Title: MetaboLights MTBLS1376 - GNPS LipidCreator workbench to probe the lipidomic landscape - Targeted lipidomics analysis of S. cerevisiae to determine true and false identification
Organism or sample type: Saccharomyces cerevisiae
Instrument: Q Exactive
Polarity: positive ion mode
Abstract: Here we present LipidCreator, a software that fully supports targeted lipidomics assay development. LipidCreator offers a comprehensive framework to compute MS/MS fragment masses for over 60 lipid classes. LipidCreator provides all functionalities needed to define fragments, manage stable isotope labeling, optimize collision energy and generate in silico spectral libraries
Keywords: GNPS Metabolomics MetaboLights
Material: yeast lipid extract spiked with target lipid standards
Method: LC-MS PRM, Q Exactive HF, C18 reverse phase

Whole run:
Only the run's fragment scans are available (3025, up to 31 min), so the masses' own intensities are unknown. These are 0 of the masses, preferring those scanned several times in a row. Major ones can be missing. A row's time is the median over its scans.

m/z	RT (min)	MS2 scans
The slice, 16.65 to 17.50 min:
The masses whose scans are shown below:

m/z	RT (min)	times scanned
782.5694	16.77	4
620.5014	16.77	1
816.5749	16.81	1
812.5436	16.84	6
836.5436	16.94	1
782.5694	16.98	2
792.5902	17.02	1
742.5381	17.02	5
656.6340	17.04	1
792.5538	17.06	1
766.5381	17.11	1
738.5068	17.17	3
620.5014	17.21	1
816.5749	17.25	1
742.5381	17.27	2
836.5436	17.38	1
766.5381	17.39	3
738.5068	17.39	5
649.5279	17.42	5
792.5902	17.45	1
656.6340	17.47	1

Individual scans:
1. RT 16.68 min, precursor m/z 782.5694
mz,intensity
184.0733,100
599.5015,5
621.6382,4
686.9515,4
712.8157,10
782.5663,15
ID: Likely formula C44H80NO8P ([M+H]+, ion C44H81NO8P+). Estimated probability 0.92. Class: Glycerophospholipids.

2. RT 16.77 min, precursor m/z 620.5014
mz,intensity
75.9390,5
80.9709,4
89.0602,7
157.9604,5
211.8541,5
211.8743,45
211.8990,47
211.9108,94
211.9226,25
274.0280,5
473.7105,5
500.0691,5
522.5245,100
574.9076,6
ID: Likely formula C34H70NO6P ([M+H]+, ion C34H71NO6P+). Some main peaks are unassigned, so the spectrum may be mixed.

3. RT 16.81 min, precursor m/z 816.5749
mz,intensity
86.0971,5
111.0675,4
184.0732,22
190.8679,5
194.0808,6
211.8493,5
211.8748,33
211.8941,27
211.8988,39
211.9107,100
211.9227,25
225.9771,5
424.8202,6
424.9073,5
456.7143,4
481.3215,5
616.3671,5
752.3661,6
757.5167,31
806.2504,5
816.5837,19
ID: Best ion formula, uncertain: C44H83NO10P+. This spectrum alone may not be enough to confirm it. Some main peaks are unassigned, so the spectrum may be mixed.

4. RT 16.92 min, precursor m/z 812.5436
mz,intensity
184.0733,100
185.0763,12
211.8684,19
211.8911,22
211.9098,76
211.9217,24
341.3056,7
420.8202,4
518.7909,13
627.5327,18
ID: Likely formula C44H78NO10P ([M+H]+, ion C44H79NO10P+). Some main peaks are unassigned, so the spectrum may be mixed.

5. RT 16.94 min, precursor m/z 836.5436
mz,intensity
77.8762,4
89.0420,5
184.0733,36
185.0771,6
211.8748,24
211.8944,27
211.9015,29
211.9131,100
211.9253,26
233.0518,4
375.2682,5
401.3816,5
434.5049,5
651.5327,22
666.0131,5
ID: Ion formula C46H79NO10P+; adduct and structure open. Some main peaks are unassigned, so the spectrum may be mixed.

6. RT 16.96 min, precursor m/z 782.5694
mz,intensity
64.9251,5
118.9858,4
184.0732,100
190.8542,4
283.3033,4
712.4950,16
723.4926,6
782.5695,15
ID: Likely formula C44H80NO8P ([M+H]+, ion C44H81NO8P+). Estimated probability 0.87.

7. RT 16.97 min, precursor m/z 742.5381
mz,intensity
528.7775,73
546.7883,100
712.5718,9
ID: Best ion formula, uncertain: C41H77NO8P+. This spectrum alone may not be enough to confirm it. Some main peaks are unassigned, so the spectrum may be mixed.

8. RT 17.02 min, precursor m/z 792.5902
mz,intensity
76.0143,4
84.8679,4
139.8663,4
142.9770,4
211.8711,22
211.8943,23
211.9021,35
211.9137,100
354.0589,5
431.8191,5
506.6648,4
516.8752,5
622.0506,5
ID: Best ion formula, uncertain: C46H83NO7P+. Some main peaks are unassigned, so the spectrum may be mixed.

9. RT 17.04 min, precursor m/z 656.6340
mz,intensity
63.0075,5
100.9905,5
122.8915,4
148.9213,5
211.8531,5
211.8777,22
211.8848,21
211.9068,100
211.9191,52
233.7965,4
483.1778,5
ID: Likely inorganic or metal-containing ion. Estimated probability 0.80.

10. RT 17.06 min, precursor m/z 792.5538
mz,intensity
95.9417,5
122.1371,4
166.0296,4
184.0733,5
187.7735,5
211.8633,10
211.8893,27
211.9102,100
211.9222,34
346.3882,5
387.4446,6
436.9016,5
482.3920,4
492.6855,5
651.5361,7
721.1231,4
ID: Best ion formula, uncertain: C45H79NO8P+. This scan alone may not settle the call. Some main peaks are unassigned, so the spectrum may be mixed.

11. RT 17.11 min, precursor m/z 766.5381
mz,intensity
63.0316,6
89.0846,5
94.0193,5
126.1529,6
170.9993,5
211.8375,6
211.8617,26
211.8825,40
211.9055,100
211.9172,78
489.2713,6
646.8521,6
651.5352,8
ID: Best ion formula, uncertain: C43H77NO8P+. Some main peaks are unassigned, so the spectrum may be mixed.

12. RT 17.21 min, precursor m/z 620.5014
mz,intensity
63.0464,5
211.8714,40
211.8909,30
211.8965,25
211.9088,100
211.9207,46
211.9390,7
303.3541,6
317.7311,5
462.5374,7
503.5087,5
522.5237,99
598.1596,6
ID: Ion formula C34H71NO6P+; adduct and structure open. Some main peaks are unassigned, so the spectrum may be mixed.

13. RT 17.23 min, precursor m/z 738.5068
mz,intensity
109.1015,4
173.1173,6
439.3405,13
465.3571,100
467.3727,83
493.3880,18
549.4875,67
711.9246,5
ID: Formula candidates: C41H73NO8P+ 0.85. If right, neutral C41H72NO8P, [M+H]+. Assuming C41H73NO8P+: assigned product ions: 549.4875 C35H65O4+, 493.3880 C30H53O5+, 467.3727 C28H51O5+, 465.3571 C28H49O5+, 173.1173 C9H17O3+, 109.1015 C8H13+. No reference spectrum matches.

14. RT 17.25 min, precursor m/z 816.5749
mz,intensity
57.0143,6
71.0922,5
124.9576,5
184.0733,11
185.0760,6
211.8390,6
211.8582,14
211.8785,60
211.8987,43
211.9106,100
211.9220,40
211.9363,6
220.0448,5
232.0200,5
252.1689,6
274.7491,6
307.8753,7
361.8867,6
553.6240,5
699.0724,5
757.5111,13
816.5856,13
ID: Best ion formula, uncertain: C44H83NO10P+. This spectrum alone may not be enough to confirm it. Some main peaks are unassigned, so the spectrum may be mixed.

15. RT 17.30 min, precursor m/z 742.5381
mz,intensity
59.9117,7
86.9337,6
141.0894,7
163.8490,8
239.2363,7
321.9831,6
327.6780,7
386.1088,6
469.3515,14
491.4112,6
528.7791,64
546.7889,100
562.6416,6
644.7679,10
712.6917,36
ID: Best ion formula, uncertain: C41H77NO8P+. This scan alone may not settle the call. Some main peaks are unassigned, so the spectrum may be mixed.

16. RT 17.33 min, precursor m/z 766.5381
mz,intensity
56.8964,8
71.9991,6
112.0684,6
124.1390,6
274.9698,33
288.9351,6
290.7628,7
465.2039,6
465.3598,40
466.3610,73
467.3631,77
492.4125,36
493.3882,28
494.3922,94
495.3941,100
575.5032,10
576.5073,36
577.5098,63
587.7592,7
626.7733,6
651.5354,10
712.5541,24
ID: Best ion formula, uncertain: C43H77NO8P+.

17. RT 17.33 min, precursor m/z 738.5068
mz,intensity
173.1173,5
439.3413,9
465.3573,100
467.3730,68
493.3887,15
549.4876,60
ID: Formula candidates: C41H73NO8P+ 0.89. If right, neutral C41H72NO8P, [M+H]+. Assuming C41H73NO8P+: fragment formulas: 549.4876 C35H65O4+, 493.3887 C30H53O5+, 467.3730 C28H51O5+, 465.3573 C28H49O5+, 439.3413 C26H47O5+, 173.1173 C9H17O3+. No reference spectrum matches.

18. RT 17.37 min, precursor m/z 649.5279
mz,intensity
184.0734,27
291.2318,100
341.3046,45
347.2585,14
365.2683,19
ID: Formula candidates: C35H74N2O6P+ 0.62. If right, neutral C35H73N2O6P, [M+H]+. Assuming C35H74N2O6P+: fragments: 347.2585 C22H35O3+, 341.3046 C21H41O3+, 291.2318 C19H31O2+. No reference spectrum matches.

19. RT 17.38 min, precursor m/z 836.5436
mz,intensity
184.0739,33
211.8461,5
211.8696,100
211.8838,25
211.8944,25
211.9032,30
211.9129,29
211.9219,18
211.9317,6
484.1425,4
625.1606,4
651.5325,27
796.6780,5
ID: Best ion formula, uncertain: C46H79NO10P+. This spectrum alone may not be enough to confirm it. Some main peaks are unassigned, so the spectrum may be mixed.

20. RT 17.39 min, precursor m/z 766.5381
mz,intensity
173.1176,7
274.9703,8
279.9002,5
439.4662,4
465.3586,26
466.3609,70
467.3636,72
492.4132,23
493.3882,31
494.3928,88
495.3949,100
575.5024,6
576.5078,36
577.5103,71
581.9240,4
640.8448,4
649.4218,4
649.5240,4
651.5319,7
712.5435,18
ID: Best ion formula, uncertain: C43H77NO8P+.

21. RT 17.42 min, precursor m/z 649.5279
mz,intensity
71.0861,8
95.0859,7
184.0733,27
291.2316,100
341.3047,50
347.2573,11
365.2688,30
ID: Probably SM 30:0;O2, C35H73N2O6P, as [M+H]+. This scan alone may not settle the call. Estimated probability 0.80.
Fragment ions: 71.0861 = C5H11+; 95.0859 = C7H11+; 291.2316 = C19H31O2+; 341.3047 = C21H41O3+

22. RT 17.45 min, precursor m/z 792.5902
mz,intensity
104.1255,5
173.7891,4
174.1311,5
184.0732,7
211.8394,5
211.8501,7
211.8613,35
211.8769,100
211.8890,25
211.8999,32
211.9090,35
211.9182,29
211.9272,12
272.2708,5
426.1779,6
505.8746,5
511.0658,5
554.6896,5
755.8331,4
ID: Best ion formula, uncertain: C46H83NO7P+. Some main peaks are unassigned, so the spectrum may be mixed.

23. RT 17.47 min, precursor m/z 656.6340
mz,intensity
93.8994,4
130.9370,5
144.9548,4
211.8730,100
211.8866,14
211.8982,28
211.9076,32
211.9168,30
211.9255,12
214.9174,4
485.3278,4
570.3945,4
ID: Likely inorganic or metal-containing ion. Estimated probability 0.80.

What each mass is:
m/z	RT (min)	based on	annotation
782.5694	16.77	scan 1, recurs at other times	probably C44H80NO8P [M+H]+ (perhaps background, or a peak's tail)
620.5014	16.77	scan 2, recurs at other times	probably C34H70NO6P [M+H]+ (the spectrum may be mixed) (perhaps background, or a peak's tail)
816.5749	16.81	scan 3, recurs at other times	tentatively C44H83NO10P+ (the spectrum may be mixed) (perhaps background, or a peak's tail)
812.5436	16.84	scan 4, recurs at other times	probably C44H78NO10P [M+H]+ (the spectrum may be mixed) (perhaps background, or a peak's tail)
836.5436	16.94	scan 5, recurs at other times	probably C46H79NO10P+ (the spectrum may be mixed) (perhaps background, or a peak's tail)
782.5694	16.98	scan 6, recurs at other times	probably C44H80NO8P [M+H]+ (perhaps background, or a peak's tail)
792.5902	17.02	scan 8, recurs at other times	tentatively C46H83NO7P+ (the spectrum may be mixed) (perhaps background, or a peak's tail)
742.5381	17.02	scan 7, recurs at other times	tentatively C41H77NO8P+ (the spectrum may be mixed) (perhaps background, or a peak's tail)
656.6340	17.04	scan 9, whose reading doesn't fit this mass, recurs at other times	unlabelled (perhaps background, or a peak's tail)
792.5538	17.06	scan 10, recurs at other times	tentatively C45H79NO8P+ (the spectrum may be mixed) (perhaps background, or a peak's tail)
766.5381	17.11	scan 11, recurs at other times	tentatively C43H77NO8P+ (the spectrum may be mixed) (perhaps background, or a peak's tail)
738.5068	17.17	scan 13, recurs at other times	unlabelled (perhaps background, or a peak's tail)
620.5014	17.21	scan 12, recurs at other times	probably C34H71NO6P+ (the spectrum may be mixed) (perhaps background, or a peak's tail)
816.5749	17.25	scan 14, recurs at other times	tentatively C44H83NO10P+ (the spectrum may be mixed) (perhaps background, or a peak's tail)
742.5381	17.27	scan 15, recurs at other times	tentatively C41H77NO8P+ (the spectrum may be mixed) (perhaps background, or a peak's tail)
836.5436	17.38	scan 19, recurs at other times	tentatively C46H79NO10P+ (the spectrum may be mixed) (perhaps background, or a peak's tail)
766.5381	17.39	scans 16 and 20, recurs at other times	tentatively C43H77NO8P+ (perhaps background, or a peak's tail)
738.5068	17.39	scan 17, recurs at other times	unlabelled (perhaps background, or a peak's tail)
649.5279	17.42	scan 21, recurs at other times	likely SM 30:0;O2, C35H73N2O6P [M+H]+ (perhaps background, or a peak's tail)
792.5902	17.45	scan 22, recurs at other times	tentatively C46H83NO7P+ (the spectrum may be mixed) (perhaps background, or a peak's tail)
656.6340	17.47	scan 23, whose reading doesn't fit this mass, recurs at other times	unlabelled (perhaps background, or a peak's tail)